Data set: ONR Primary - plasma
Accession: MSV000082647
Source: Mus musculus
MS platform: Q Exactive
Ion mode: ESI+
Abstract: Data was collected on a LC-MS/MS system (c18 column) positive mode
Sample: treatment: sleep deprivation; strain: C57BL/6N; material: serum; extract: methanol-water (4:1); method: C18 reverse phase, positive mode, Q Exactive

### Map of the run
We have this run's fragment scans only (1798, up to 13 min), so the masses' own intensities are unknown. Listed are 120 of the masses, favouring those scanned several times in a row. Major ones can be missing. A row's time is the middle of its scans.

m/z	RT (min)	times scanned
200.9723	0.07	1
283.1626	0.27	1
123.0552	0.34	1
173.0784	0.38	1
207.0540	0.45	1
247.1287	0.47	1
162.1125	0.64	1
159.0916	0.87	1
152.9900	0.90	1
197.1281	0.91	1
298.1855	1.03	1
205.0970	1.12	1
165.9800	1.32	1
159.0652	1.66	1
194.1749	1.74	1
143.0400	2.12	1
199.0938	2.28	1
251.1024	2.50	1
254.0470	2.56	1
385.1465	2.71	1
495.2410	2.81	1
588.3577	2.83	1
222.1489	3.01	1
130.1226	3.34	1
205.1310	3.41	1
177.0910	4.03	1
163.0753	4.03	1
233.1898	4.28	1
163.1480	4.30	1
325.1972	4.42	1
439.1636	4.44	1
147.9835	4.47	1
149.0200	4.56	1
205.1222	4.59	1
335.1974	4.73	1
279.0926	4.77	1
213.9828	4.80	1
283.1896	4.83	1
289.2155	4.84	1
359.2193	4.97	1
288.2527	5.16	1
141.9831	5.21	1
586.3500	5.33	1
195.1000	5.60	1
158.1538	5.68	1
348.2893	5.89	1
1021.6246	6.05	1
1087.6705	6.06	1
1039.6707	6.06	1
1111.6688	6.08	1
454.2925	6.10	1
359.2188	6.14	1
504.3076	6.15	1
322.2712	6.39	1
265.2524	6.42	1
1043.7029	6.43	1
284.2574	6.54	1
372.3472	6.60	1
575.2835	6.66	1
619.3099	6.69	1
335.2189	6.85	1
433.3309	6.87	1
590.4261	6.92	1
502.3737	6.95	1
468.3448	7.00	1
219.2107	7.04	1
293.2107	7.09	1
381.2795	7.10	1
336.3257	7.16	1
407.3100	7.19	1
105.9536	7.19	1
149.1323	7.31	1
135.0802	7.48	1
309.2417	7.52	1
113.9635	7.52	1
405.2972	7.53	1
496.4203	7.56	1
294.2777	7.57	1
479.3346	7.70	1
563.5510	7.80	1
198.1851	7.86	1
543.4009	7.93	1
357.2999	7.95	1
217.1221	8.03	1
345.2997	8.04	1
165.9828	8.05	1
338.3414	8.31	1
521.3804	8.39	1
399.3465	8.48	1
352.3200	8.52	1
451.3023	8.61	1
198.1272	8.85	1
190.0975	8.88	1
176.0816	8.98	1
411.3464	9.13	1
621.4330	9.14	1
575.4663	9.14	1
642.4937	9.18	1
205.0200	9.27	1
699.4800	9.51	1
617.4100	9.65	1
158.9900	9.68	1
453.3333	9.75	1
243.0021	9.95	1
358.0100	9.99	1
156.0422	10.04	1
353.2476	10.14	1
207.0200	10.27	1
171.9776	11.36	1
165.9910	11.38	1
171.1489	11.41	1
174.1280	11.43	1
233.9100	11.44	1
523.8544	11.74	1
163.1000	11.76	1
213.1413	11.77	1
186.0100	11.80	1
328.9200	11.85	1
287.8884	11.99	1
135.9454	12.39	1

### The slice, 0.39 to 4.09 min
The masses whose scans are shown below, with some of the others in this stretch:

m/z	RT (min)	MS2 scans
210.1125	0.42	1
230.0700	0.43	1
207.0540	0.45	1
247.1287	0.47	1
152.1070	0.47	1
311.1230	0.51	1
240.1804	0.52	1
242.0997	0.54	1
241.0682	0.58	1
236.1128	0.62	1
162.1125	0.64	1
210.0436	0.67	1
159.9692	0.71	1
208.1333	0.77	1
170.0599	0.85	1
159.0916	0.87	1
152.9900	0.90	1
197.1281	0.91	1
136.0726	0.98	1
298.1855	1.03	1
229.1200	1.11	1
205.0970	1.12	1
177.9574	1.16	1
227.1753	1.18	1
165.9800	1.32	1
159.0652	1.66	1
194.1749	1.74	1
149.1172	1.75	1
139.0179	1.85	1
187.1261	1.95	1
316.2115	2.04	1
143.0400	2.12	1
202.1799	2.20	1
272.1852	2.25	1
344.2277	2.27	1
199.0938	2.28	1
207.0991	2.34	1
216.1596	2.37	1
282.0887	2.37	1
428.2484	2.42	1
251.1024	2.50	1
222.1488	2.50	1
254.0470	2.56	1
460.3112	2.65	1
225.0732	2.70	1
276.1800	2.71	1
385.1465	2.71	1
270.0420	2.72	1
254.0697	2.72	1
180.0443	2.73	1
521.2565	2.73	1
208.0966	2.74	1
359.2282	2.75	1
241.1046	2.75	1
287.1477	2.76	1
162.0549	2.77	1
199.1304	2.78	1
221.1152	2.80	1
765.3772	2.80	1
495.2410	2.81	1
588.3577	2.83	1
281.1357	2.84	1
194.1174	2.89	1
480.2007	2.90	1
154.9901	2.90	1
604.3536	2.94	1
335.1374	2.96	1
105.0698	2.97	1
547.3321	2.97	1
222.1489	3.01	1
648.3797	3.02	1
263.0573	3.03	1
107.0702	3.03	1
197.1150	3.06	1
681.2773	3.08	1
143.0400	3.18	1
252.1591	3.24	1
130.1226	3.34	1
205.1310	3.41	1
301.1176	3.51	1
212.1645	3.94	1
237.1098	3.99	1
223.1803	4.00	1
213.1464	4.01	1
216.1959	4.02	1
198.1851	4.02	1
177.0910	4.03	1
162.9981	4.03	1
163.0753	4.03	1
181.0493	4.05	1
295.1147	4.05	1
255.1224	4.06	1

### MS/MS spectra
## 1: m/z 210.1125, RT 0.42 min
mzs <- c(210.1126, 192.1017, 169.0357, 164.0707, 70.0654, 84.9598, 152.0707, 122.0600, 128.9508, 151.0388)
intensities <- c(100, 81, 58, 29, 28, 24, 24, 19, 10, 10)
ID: Fragments: 192.1017 C11H14NO2+, 164.0707 C9H10NO2+, 70.0654 C4H8N+. Composition C11H16NO3+; not identified further. Confidence 0.96.

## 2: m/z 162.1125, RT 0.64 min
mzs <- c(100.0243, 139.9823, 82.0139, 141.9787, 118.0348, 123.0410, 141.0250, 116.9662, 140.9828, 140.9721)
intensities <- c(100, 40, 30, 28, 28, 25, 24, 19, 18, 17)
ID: Best ion formula, uncertain: C7H16NO3+. The call may need more than this one scan. Some main peaks are unassigned, so the spectrum may be mixed.

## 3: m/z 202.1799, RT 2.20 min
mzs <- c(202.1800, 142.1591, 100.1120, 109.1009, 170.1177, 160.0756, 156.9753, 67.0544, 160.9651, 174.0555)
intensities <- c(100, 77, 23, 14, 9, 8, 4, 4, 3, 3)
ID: Assigned product ions: 142.1591 C9H20N+, 109.1009 C8H13+, 100.1120 C6H14N+, 67.0544 C5H7+. C11H24NO2+; most likely C11H23NO2 as [M+H]+. No structure assigned. Confidence 0.93. Class: Carboxylic acids and derivatives.

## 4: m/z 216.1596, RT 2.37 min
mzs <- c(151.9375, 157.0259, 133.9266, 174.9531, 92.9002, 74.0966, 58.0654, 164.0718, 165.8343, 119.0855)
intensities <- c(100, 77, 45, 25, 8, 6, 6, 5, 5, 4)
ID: By mass alone: 74.0966 C4H12N+, 58.0654 C3H8N+.

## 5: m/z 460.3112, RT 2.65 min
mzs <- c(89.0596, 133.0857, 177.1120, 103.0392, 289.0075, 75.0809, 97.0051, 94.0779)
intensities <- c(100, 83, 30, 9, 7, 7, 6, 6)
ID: Assigned ions: 133.0857 C6H13O3+, 89.0596 C4H9O2+. C20H46NO10+; most likely C20H42O10 as [M+NH4]+. No structure assigned. Confidence 0.96. Class: Organooxygen compounds.
Chance of each structure for C20H42O10 [M+NH4]+: OCCOCCOCCOCCOCCCCOCCOCCOCCOCCO 0.48; PEG-10EO, CCOCCOCCOCCOCCOCCOCCOCCOCCOCCO 0.08; other 0.44

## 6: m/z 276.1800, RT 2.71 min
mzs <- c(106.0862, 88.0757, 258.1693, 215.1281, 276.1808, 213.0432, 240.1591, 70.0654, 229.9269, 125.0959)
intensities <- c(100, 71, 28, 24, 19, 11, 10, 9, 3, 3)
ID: Peaks explained: 106.0862 C4H12NO2+, 88.0757 C4H10NO+. C13H26NO5+; most likely C13H25NO5 as [M+H]+. No structure assigned. Confidence 0.99.
Chance of each structure for C13H25NO5 [M+H]+: O=C(O)CCCCCCCC(=O)OCCNCCO (in silico) 0.19; O=C(O)CCCCCCCC(=O)N(CCO)CCO (in silico) 0.05; other 0.76

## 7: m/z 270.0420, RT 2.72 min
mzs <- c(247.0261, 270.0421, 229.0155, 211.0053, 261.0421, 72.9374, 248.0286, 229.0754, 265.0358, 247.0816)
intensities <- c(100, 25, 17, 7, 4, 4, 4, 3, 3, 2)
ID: Reads as metal adduct ion. Confidence 0.51.

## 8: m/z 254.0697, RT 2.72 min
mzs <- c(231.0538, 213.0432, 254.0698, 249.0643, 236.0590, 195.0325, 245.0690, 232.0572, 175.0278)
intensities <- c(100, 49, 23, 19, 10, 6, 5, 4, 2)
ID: Reads as metal adduct ion. Confidence 0.73.

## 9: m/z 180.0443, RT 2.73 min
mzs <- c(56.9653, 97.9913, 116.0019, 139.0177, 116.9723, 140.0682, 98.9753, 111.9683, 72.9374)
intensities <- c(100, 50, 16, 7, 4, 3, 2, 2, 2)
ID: Likely calcium adduct ion: CaC6H10N3O+. Confidence 0.94.

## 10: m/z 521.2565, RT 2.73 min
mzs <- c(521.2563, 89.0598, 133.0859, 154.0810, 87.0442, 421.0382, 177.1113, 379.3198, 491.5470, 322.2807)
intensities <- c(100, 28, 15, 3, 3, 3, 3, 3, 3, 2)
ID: C22H42NaO12+; most likely C22H42O12 as [M+Na]+. No structure assigned. This ion alone may not settle the call. Confidence 0.87.

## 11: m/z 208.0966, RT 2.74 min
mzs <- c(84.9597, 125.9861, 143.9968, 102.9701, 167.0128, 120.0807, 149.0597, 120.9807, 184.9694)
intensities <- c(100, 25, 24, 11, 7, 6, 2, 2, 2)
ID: Likely calcium adduct ion: CaC5H18N3O3+. Confidence 0.67.

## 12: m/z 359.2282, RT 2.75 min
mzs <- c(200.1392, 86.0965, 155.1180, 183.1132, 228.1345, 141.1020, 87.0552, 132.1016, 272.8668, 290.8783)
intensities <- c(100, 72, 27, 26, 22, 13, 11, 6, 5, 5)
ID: Peaks explained: 200.1392 C9H18N3O2+, 155.1180 C8H15N2O+, 86.0965 C5H12N+. Tentatively Asn-Leu-Ile, CCC(C)C(NC(=O)C(CC(C)C)NC(=O)C(N)CC(N)=O)C(=O)O or a related isomer (C16H30N4O5, [M+H]+). Confidence 0.52. Class: Polypeptides.

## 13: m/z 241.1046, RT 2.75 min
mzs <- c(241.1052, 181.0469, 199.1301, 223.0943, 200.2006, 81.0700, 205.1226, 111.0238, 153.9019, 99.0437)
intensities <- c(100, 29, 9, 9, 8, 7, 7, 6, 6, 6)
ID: Fragment formulas: 223.0943 C10H16NaO4+, 181.0469 C7H10NaO4+, 99.0437 C5H7O2+, 81.0700 C6H9+. Best ion formula, uncertain: C10H18NaO5+. Confidence 0.66.

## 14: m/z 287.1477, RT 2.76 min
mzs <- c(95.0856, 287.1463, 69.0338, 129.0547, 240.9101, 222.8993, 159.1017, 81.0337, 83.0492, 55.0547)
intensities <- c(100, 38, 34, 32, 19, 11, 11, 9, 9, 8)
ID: Ranked ion formulas (unconfirmed): C14H23O6+, score 0.15. By mass alone: 159.1017 C8H15O3+, 129.0547 C6H9O3+, 95.0856 C7H11+, 81.0337 C5H5O+, 69.0338 C4H5O+.

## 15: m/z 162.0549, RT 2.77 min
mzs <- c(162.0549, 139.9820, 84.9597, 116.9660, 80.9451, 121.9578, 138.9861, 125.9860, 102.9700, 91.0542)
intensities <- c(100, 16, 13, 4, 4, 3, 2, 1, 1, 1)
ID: Likely magnesium adduct ion: MgC3H12N3OS+. Confidence 0.56.

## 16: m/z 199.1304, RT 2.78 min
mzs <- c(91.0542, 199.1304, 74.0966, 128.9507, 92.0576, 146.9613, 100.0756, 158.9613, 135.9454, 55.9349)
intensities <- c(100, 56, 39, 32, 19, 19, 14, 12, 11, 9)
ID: Best ion formula, uncertain: C14H16N+. What was isolated is the M+1 isotope of that ion.

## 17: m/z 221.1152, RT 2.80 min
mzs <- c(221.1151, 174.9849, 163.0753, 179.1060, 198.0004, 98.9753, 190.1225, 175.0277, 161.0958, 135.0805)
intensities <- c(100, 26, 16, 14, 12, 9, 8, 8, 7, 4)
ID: No confident match or formula.

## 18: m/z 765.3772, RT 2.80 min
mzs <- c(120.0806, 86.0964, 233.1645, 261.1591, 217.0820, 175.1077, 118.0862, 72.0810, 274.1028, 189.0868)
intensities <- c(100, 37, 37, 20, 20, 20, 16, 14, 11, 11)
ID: Fragment formulas: 120.0806 C8H10N+, 86.0964 C5H12N+. C34H53N8O12+; most likely C34H52N8O12 as [M+H]+. No structure assigned. Confidence 0.88.

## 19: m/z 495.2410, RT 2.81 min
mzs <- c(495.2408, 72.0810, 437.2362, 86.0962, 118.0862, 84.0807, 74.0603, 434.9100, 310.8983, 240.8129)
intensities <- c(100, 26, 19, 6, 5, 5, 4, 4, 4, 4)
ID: By mass alone: 118.0862 C5H12NO2+, 86.0962 C5H12N+, 84.0807 C5H10N+, 74.0603 C3H8NO+, 72.0810 C4H10N+. Possible markers: 86.0962 (leucine or isoleucine immonium), 84.0807 (lysine or pipecolate immonium).

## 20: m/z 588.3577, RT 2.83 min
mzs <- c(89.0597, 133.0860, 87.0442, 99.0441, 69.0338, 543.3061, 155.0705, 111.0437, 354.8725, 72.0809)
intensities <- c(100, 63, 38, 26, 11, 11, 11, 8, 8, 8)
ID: Fragment formulas: 133.0860 C6H13O3+, 89.0597 C4H9O2+. C26H54NO13+; most likely C26H50O13 as [M+NH4]+. No structure assigned. Confidence 0.83.

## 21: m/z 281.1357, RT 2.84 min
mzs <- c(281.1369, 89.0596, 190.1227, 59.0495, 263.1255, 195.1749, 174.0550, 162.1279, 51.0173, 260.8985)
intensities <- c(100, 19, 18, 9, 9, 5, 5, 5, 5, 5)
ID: Best ion formula, uncertain: C13H22NaO5+. This ion alone may not settle the call.

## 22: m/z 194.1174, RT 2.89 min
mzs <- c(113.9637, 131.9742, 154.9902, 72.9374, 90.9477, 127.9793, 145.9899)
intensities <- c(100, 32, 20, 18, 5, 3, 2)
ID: Composition C11H16NO2+; not identified further. This scan alone may not settle the call. Some main peaks are unassigned, so the spectrum may be mixed.

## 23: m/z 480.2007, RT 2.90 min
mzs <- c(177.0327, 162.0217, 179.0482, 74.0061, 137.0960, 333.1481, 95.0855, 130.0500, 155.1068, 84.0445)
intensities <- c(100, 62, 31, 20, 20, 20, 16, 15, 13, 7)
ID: C19H34N3O9S+; most likely C19H33N3O9S as [M+H]+. No structure assigned. This scan alone may not settle the call. Confidence 0.79.
Chance of each structure for C19H33N3O9S [M+H]+: CCCCCC(O)C(CC(=O)O)SCC(NC(=O)CCC(N)C(=O)O)C(=O)NCC(=O)O (in silico) 0.13; other 0.87

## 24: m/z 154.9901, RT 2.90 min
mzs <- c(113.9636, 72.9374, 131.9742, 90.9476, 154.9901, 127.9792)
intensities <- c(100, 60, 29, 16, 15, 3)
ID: Reads as inorganic or metal-containing ion. Confidence 0.80.

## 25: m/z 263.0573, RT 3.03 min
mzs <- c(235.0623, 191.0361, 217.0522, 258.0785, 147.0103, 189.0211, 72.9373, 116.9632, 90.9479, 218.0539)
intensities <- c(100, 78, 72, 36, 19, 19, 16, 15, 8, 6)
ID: Likely iron adduct ion: FeC9H19O5+. Confidence 0.91.

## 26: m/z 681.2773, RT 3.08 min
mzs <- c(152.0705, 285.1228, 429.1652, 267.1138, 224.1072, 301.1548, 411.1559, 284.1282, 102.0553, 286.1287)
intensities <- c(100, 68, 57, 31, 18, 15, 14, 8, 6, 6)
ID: By mass alone: 152.0705 C8H10NO2+, 102.0553 C4H8NO2+.

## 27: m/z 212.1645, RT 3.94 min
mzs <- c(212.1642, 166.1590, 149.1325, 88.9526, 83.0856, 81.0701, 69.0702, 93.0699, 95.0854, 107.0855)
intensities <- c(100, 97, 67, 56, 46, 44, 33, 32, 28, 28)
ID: Fragment formulas: 166.1590 C11H20N+, 149.1325 C11H17+, 83.0856 C6H11+, 81.0701 C6H9+. Composition C12H22NO2+; not identified further. Confidence 1.00.

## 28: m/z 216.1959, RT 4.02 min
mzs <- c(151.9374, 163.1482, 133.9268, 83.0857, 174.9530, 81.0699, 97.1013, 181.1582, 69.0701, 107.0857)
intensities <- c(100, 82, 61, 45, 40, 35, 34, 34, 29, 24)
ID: Assigned product ions: 163.1482 C12H19+, 83.0857 C6H11+. Composition C12H26NO2+; not identified further. Confidence 1.00.

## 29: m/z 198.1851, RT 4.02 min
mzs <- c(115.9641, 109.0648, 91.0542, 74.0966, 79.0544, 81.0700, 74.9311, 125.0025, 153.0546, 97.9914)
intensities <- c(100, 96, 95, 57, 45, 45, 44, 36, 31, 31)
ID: Assigned ions: 91.0542 C7H7+, 79.0544 C6H7+, 74.0966 C4H12N+. Best ion formula, uncertain: C12H24NO+. Some main peaks are unassigned, so the spectrum may be mixed.

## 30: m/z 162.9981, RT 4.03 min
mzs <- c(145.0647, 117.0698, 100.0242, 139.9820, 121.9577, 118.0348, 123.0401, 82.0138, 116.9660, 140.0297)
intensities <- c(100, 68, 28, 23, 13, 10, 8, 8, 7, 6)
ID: Reads as inorganic or metal-containing ion. This scan alone may not settle the call. Confidence 0.78.

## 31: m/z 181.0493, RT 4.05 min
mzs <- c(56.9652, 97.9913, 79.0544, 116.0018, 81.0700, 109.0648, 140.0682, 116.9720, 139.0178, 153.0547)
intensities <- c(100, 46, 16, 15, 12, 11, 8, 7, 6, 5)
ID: Best ion formula, uncertain: C9H9O4+. The call may need more than this one scan. Some main peaks are unassigned, so the spectrum may be mixed.

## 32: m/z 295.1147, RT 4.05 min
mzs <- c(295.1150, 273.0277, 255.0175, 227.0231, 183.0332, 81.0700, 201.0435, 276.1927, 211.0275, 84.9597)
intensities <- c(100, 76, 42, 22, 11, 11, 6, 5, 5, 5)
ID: By mass alone: 81.0700 C6H9+.

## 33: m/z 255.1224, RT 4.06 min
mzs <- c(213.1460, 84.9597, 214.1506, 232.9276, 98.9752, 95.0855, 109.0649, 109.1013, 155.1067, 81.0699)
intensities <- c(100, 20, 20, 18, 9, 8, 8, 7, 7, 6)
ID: Composition C13H19O5+; not identified further. This scan alone may not settle the call. Some main peaks are unassigned, so the spectrum may be mixed.

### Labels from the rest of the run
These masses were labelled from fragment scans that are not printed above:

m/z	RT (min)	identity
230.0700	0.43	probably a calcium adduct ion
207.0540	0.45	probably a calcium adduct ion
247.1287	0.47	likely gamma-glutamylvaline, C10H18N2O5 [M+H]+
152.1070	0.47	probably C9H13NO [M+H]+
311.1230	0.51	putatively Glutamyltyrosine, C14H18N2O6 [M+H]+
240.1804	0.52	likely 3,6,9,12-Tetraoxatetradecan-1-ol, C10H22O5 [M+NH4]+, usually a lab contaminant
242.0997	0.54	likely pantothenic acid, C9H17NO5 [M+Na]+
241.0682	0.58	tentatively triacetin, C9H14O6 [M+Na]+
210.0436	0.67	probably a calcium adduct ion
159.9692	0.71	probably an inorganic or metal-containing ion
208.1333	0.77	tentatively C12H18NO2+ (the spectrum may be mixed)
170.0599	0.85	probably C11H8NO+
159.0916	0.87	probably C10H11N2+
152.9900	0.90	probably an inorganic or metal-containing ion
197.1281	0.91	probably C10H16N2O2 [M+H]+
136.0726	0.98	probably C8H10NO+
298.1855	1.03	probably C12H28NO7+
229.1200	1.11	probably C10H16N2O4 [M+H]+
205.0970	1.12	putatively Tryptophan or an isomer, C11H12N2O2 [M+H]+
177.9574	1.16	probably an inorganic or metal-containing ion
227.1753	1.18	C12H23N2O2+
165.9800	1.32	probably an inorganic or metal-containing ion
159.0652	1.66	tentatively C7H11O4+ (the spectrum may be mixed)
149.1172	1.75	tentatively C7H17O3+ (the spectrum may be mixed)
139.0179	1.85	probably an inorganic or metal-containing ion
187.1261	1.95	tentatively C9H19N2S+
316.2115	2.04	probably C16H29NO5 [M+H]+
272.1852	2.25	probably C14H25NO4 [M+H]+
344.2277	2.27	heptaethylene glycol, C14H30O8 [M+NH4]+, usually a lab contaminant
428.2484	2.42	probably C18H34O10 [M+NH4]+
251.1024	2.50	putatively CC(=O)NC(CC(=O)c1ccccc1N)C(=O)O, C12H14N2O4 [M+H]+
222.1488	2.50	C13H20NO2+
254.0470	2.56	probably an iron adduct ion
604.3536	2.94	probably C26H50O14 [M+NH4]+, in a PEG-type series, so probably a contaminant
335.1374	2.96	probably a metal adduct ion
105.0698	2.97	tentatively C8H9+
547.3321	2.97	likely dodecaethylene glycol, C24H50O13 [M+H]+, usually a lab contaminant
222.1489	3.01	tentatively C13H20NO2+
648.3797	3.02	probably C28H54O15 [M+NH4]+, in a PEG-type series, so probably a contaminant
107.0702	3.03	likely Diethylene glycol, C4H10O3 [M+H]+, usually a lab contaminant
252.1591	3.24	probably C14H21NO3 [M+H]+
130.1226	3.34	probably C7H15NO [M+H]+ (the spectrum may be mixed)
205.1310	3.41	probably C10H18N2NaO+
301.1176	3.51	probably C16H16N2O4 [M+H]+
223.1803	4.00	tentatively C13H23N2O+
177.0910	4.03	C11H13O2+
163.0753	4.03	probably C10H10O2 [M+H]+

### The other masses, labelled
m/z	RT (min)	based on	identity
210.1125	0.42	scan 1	C11H16NO3+
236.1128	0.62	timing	probably [M+NH4]+ of the molecule that gives 241.0682 (tentatively triacetin)
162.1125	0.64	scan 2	tentatively C7H16NO3+ (the spectrum may be mixed)
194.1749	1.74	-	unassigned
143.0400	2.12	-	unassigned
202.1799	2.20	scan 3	probably C11H23NO2 [M+H]+
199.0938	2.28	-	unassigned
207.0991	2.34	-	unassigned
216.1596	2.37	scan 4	unassigned
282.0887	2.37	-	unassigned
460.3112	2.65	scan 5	probably C20H42O10 [M+NH4]+
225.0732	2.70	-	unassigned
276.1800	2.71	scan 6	probably C13H25NO5 [M+H]+
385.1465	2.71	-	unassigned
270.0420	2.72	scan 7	probably a metal adduct ion
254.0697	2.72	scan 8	probably a metal adduct ion
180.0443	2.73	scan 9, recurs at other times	probably a calcium adduct ion (perhaps background, or a peak's tail)
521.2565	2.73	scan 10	probably C22H42O12 [M+Na]+
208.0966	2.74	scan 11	probably a calcium adduct ion
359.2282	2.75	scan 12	tentatively Asn-Leu-Ile or an isomer, C16H30N4O5 [M+H]+
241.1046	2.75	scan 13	tentatively C10H18NaO5+
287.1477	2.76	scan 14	unassigned
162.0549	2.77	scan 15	probably a magnesium adduct ion
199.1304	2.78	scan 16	perhaps an isotope peak of C14H16N+
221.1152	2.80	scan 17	unassigned
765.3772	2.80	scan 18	probably C34H52N8O12 [M+H]+
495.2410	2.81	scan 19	unassigned
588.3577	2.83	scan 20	probably C26H50O13 [M+NH4]+
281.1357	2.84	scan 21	tentatively C13H22NaO5+
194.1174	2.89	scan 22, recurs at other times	probably C11H16NO2+ (the spectrum may be mixed) (perhaps background, or a peak's tail)
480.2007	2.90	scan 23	probably C19H33N3O9S [M+H]+
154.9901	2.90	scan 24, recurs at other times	probably an inorganic or metal-containing ion (perhaps background, or a peak's tail)
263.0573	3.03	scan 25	probably an iron adduct ion
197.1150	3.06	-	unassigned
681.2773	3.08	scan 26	unassigned
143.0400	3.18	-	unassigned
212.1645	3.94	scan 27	C12H22NO2+
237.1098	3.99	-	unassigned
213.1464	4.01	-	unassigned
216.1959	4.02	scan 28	C12H26NO2+
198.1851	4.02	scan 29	tentatively C12H24NO+ (the spectrum may be mixed)
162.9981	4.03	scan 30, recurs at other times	probably an inorganic or metal-containing ion (perhaps background, or a peak's tail)
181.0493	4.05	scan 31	tentatively C9H9O4+ (the spectrum may be mixed)
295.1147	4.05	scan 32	unassigned
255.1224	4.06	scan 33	probably C13H19O5+ (the spectrum may be mixed)

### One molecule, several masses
- At 0.58 min, 2 masses probably come from one molecule, tentatively triacetin (C9H14O6): 241.0682 [M+Na]+ and 236.1128 [M+NH4]+.